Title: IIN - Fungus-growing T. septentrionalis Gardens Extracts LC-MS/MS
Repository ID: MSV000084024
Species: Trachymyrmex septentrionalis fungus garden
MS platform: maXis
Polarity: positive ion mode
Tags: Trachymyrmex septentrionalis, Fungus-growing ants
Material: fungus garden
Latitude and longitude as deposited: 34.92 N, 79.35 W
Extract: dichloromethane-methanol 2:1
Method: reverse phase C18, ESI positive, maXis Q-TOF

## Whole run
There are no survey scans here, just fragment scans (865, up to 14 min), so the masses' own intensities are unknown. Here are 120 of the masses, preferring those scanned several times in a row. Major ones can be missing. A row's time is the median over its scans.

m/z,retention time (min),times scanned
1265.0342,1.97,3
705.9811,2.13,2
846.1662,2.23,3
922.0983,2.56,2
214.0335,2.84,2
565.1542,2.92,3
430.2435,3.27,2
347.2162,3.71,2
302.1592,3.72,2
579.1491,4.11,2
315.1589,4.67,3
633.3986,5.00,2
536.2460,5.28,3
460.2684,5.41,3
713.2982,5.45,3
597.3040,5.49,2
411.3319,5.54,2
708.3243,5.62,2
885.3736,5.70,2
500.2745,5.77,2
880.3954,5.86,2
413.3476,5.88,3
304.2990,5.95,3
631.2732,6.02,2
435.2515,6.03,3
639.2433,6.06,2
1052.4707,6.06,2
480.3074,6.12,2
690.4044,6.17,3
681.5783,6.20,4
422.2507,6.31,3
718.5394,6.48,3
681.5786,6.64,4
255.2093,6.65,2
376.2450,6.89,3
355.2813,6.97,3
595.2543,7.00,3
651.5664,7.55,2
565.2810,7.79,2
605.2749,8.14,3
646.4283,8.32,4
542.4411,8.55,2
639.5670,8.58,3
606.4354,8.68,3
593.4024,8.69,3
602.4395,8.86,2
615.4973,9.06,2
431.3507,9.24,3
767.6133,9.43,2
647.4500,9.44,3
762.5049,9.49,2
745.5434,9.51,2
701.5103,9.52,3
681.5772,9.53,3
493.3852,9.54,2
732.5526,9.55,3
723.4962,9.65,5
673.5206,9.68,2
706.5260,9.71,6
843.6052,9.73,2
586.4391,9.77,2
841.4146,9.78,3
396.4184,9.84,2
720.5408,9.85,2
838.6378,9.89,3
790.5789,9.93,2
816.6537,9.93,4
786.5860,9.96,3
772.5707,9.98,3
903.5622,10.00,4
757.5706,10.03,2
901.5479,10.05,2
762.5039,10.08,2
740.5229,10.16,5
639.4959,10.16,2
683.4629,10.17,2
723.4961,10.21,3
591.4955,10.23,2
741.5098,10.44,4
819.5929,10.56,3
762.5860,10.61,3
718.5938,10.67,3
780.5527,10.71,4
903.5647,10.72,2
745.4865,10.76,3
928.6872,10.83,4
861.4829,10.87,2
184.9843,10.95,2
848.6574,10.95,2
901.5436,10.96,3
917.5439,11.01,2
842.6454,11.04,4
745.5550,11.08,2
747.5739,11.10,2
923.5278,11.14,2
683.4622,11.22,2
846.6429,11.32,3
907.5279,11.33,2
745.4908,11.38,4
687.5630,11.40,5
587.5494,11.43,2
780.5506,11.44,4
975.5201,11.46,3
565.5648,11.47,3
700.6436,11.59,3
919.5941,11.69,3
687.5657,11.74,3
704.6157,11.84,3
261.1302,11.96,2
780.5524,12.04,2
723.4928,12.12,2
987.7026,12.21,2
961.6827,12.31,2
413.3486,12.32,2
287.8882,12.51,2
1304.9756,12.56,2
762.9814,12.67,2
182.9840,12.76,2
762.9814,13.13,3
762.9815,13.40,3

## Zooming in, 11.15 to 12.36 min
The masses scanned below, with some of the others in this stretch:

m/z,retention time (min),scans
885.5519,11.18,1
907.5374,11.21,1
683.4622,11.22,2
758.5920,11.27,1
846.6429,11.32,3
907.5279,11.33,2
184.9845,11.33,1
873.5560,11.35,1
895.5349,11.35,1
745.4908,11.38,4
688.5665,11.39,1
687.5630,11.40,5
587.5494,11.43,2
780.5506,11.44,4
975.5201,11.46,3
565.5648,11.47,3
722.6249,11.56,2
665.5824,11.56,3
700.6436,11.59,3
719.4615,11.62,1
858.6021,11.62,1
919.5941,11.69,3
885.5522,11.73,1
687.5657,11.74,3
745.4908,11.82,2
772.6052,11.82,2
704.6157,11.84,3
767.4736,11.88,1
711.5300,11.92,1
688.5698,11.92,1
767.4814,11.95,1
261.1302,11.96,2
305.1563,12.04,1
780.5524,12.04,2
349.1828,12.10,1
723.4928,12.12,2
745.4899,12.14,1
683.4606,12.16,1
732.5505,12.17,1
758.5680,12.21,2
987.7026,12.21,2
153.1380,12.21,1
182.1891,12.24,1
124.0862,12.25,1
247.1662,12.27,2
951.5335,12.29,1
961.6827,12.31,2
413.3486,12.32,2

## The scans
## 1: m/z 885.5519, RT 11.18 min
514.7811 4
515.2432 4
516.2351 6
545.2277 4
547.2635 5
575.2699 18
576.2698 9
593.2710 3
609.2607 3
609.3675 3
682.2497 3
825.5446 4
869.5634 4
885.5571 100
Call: Ion formula probably C55H73N4O6+. This spectrum alone may not be enough to confirm it.
Peak assignments:
  885.5571 C55H73N4O6+ (precursor)
  593.2710 C35H37N4O5+
  576.2698 C37H38NO5+
  545.2277 C36H33O5+
  516.2351 C31H34NO6+

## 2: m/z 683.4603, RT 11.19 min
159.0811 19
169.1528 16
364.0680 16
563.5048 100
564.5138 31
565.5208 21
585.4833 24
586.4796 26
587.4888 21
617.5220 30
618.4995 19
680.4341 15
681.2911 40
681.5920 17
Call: Probably PA 33:1, C36H69O8P, as [M+Na]+.

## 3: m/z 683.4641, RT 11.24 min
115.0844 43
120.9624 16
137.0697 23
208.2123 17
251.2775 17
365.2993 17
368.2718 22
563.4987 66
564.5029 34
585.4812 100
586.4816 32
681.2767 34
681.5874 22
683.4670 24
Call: Ion formula probably C36H69NaO8P+. A better scan would help confirm this.

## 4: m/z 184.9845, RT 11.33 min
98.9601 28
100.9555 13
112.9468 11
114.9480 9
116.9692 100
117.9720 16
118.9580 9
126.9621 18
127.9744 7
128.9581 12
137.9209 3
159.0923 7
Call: Reads as inorganic or metal-containing ion.

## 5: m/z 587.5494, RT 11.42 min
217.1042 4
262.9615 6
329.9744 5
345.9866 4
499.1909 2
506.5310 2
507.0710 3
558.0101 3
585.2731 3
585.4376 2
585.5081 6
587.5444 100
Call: Ion formula probably C36H72N2NaO2+. Another ion of the same compound would help confirm this.

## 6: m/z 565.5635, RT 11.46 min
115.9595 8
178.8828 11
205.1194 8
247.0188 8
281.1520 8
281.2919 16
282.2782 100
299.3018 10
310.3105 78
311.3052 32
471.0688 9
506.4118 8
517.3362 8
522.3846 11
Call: [M+H]+ of C36H72N2O2; a weak lead is N-[2-(hexadecanoylamino)ethyl]octadecanamide, CCCCCCCCCCCCCCCCCC(=O)NCCNC(=O)CCCCCCCCCCCCCCC or something close to it. A better scan would help confirm this.
Peak assignments:
  311.3052 C19H39N2O+
  310.3105 C20H40NO+
  282.2782 C18H36NO+

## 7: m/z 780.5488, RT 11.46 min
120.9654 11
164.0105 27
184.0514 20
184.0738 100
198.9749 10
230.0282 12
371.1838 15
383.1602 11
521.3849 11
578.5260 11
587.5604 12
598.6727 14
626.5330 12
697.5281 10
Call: Fragments are those of a phosphatidylcholine. Mass fits PC 36:5, C44H78NO8P, as [M+H]+.
Peak assignments:
  587.5604 C36H75O5+ (loss of C8H4NO3P)
  383.1602 C19H28O6P+
  184.0738 C5H15NO4P+
  164.0105 C4H7NO4P+

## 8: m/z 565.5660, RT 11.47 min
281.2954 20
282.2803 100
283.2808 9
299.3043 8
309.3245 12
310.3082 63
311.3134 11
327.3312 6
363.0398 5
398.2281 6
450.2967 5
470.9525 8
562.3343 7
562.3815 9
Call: [M+H]+ of C36H72N2O2; probably N-[2-(hexadecanoylamino)ethyl]octadecanamide, CCCCCCCCCCCCCCCCCC(=O)NCCNC(=O)CCCCCCCCCCCCCCC or a near isomer. Class: Fatty Acyls. A better scan would help confirm this.
Peak assignments:
  310.3082 C20H40NO+
  309.3245 C20H41N2+
  299.3043 C18H39N2O+
  282.2803 C18H36NO+
  281.2954 C18H37N2+

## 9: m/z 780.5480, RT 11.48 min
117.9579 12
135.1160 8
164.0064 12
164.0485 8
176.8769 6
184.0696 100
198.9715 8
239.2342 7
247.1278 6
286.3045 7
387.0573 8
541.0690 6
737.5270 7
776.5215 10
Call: Ion formula probably C44H79NO8P+.

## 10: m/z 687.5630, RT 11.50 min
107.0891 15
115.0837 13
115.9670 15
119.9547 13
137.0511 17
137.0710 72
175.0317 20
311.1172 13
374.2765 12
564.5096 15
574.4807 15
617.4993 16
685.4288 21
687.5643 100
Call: Ion formula probably C40H76N2NaO5+. Another ion of the same compound would help confirm this.

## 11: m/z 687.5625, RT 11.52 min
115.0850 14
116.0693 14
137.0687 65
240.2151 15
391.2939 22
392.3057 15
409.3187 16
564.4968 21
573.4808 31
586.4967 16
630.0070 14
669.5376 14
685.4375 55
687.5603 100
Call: Likely formula C40H76N2O5 ([M+Na]+, ion C40H76N2NaO5+). Another ion of the same compound would help confirm this.
Peak assignments:
  687.5603 C40H76N2NaO5+ (precursor)
  573.4808 C35H66NaO4+ (loss of C5H10N2O)
  137.0687 C5H10N2NaO+
  116.0693 C5H10NO2+

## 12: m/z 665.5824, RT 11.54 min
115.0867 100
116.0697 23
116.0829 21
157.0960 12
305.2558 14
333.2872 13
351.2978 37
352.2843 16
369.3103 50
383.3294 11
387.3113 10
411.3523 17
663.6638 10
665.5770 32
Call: Likely formula C40H76N2O5 ([M+H]+, ion C40H77N2O5+). Class: Carboxylic acids and derivatives.
Peak assignments:
  665.5770 C40H77N2O5+ (precursor)
  387.3113 C22H43O5+
  383.3294 C22H43N2O3+
  369.3103 C21H41N2O3+
  352.2843 C21H38NO3+
  351.2978 C21H39N2O2+
  157.0960 C7H13N2O2+
  116.0697 C5H10NO2+
  115.0867 C5H11N2O+
Chance of each structure for C40H76N2O5 [M+H]+:
  0.17 CCCCCCCCCC=CCCCCCCCC(=O)OC(CCCCCCCC)CCCCCCC(=O)NC(CCCN)C(=O)O
  0.13 CCCCCCCCCCCCCC(CC(=O)NC(CCCN)C(=O)O)OC(=O)CCCCCCCCCC1CC1CCCCCC
  0.05 CCCCCCCCC=CCCCCCCCC(=O)OC(CCCCCCCC)CCCCCCCC(=O)NC(CCCN)C(=O)O
  0.04 CCCCCCC1CC1CCCCCCCCCC(=O)OCCCCCCCCCCCCCCCC(=O)NC(CCCN)C(=O)O
  0.03 CCCCCCC=CCCCCCCCC(=O)OC(CCCCCCCCCC)CCCCCCCC(=O)NC(CCCN)C(=O)O
  0.58 something else

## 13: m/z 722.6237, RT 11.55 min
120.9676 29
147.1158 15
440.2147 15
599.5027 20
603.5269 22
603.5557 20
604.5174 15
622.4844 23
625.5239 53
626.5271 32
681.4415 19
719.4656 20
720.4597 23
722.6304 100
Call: Ion formula C42H85NNaO6+; adduct and structure open. Another ion of the same compound would help confirm this.

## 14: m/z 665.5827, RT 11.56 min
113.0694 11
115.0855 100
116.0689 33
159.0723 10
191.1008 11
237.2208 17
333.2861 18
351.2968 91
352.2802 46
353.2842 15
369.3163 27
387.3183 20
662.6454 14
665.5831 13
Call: Likely formula C40H76N2O5 ([M+H]+, ion C40H77N2O5+).

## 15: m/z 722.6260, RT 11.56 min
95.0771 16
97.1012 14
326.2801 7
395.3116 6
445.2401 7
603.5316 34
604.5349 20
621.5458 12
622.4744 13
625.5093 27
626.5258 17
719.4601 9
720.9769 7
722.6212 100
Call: Ion formula C42H85NNaO6+; adduct and structure open. Another ion of the same compound would help confirm this.
Peak assignments:
  722.6212 C42H85NNaO6+ (precursor)
  395.3116 C22H44NaO4+
  97.1012 C7H13+

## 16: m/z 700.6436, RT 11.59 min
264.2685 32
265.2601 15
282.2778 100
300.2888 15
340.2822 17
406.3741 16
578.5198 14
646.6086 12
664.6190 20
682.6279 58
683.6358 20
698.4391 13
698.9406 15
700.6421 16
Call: A weak lead: Cer 42:0;O5, C42H85NO6, [M+H]+.
Peak assignments:
  700.6421 C42H86NO6+ (precursor)
  682.6279 C42H84NO5+ (loss of H2O)
  664.6190 C42H82NO4+ (loss of 2 H2O)
  646.6086 C42H80NO3+ (loss of 3 H2O)
  340.2822 C20H38NO3+
  300.2888 C18H38NO2+
  282.2778 C18H36NO+
  264.2685 C18H34N+

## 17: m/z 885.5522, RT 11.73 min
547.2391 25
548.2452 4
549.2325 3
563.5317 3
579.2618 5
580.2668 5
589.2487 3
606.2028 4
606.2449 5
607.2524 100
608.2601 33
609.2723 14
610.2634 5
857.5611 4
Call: Likely formula C55H72N4O6 ([M+H]+, ion C55H73N4O6+). Class: Tetrapyrroles and derivatives.
Peak assignments:
  609.2723 C35H37N4O6+
  607.2524 C35H35N4O6+
  580.2668 C36H38NO6+
  579.2618 C34H35N4O5+

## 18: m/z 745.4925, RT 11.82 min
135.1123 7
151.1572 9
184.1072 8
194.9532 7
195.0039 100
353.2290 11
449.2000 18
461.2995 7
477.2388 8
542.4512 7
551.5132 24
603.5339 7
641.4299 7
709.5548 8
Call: Ion formula probably C38H75NaO10P+. A better scan would help confirm this.
Peak assignments:
  603.5339 C37H72NaO4+ (loss of CH3O6P)

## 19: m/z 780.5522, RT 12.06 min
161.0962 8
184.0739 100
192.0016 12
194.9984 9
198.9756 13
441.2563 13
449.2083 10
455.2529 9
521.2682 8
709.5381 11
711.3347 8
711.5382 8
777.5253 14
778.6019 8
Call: Lipid: PC 36:5 (C44H78NO8P, [M+H]+).
Peak assignments:
  455.2529 C24H40O6P+
  184.0739 C5H15NO4P+
  161.0962 C11H13O+

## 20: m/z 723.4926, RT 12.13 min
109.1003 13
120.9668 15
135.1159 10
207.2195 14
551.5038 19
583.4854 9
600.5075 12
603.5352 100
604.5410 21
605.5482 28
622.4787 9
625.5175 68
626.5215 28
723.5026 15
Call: Probably PA 36:2, C39H73O8P, as [M+Na]+.
Peak assignments:
  625.5175 C39H70NaO4+ (loss of H3PO4)
  603.5352 C37H72NaO4+ (loss of C2HO4P)
  135.1159 C10H15+
  109.1003 C8H13+

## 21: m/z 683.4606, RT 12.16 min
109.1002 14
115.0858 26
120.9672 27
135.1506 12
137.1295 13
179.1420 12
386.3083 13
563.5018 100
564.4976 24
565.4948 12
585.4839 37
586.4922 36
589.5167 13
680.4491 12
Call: [M+Na]+ of PA 33:1, C36H69O8P.
Peak assignments:
  585.4839 C36H66NaO4+ (loss of H3PO4)
  563.5018 C34H68NaO4+ (loss of C2HO4P)
  120.9672 C2H2O4P+
  109.1002 C8H13+

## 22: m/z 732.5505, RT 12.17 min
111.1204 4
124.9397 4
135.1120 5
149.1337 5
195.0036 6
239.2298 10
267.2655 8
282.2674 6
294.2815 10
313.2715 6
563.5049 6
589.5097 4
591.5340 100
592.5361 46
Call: Fragments are those of a phosphatidylethanolamine. Mass fits PE 35:1, C40H78NO8P, as [M+H]+.
Peak assignments:
  591.5340 C38H71O4+ (loss of C2H8NO4P)
  563.5049 C36H67O4+ (loss of C4H12NO4P)
  313.2715 C19H37O3+
  195.0036 C5H8O6P+
  149.1337 C11H17+

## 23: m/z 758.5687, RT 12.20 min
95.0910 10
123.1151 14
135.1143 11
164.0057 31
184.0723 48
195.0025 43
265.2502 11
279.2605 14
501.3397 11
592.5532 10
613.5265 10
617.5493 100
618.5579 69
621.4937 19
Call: Ion formula C42H81NO8P+; adduct and structure open. Class: Glycerophospholipids.
Peak assignments:
  618.5579 C36H77NO4P+ (loss of C6H4O4)
  617.5493 C40H73O4+ (loss of C2H8NO4P)
  265.2502 C18H33O+
  184.0723 C5H15NO4P+

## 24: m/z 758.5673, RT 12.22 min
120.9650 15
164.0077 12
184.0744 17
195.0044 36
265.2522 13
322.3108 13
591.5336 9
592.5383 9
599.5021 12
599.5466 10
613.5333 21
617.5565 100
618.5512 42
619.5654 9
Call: Fragments are those of a phosphatidylethanolamine. Mass fits PE 37:2, C42H80NO8P, as [M+H]+.
Peak assignments:
  619.5654 C40H75O4+ (loss of C2H6NO4P)
  613.5333 C37H74O4P+ (loss of C5H7NO4)
  599.5021 C39H67O4+
  592.5383 C34H75NO4P+ (loss of C8H6O4)
  591.5336 C38H71O4+ (loss of C4H10NO4P)
  322.3108 C21H40NO+
  265.2522 C18H33O+
  195.0044 C5H8O6P+

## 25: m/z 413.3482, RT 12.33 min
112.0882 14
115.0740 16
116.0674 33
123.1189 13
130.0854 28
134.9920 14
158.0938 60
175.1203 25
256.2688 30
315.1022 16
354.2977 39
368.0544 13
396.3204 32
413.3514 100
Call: [M+H]+ of C22H44N4O3; probably C16:0 N-Acyl Arginine, CCCCCCCCCCCCCCCC(=O)NC(CCCN=C(N)N)C(=O)O or a near isomer. Class: Carboxylic acids and derivatives.
Peak assignments:
  413.3514 C22H45N4O3+ (precursor)
  396.3204 C22H42N3O3+ (loss of NH3)
  354.2977 C21H40NO3+ (loss of CH5N3)
  130.0854 C6H12NO2+
Chance of each structure for C22H44N4O3 [M+H]+:
  0.34 C16:0 N-Acyl Arginine, CCCCCCCCCCCCCCCC(=O)NC(CCCN=C(N)N)C(=O)O
  0.66 something else

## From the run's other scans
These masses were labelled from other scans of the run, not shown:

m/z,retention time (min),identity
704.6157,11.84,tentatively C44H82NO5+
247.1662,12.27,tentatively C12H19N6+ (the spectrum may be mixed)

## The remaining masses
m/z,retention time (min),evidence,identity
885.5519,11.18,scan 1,tentatively C55H73N4O6+
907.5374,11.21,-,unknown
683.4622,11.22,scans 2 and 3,"likely PA 33:1, C36H69O8P [M+Na]+"
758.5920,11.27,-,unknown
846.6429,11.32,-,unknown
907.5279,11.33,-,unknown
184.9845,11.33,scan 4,probably an inorganic or metal-containing ion
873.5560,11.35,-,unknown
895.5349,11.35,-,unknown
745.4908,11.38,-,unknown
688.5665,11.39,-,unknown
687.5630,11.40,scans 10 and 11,probably C40H76N2O5 [M+Na]+
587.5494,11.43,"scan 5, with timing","probably [M+Na]+ of the molecule that gives 565.5648 (likely N-[2-(hexadecanoylamino)ethyl]octadecanamide or an isomer), usually a lab contaminant"
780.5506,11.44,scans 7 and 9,"PC 36:5, C44H78NO8P [M+H]+"
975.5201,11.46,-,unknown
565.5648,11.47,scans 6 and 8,"likely N-[2-(hexadecanoylamino)ethyl]octadecanamide or an isomer, C36H72N2O2 [M+H]+, usually a lab contaminant"
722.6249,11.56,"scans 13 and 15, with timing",probably [M+Na]+ of the molecule that gives 700.6436 (tentatively Cer 42:0;O5)
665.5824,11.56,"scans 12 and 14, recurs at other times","probably C40H76N2O5 [M+H]+ (perhaps background, or a peak's tail)"
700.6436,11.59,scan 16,"tentatively Cer 42:0;O5, C42H85NO6 [M+H]+"
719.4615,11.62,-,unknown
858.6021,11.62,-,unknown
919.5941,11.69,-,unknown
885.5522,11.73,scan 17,probably C55H72N4O6 [M+H]+
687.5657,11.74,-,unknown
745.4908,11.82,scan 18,tentatively C38H75NaO10P+
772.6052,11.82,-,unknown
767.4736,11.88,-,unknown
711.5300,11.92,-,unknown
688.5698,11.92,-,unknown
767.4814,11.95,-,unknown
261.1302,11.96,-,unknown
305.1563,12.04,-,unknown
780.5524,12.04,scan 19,"PC 36:5, C44H78NO8P [M+H]+"
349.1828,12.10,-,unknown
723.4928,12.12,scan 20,"likely PA 36:2, C39H73O8P [M+Na]+"
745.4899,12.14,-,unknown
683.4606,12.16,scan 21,"PA 33:1, C36H69O8P [M+Na]+"
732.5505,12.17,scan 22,"PE 35:1, C40H78NO8P [M+H]+"
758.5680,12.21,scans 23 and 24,"PE 37:2, C42H80NO8P [M+H]+"
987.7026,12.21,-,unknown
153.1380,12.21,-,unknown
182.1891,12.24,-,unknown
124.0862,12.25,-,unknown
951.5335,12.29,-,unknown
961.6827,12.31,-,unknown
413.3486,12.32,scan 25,"likely C16:0 N-Acyl Arginine or an isomer, C22H44N4O3 [M+H]+"

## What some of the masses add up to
- At 11.47 min, 2 masses probably come from one molecule, likely N-[2-(hexadecanoylamino)ethyl]octadecanamide or an isomer (C36H72N2O2), usually a lab contaminant: 565.5648 [M+H]+ and 587.5494 [M+Na]+.
- At 11.59 min, 2 masses probably come from one molecule, tentatively Cer 42:0;O5 (C42H85NO6): 700.6436 [M+H]+ and 722.6249 [M+Na]+.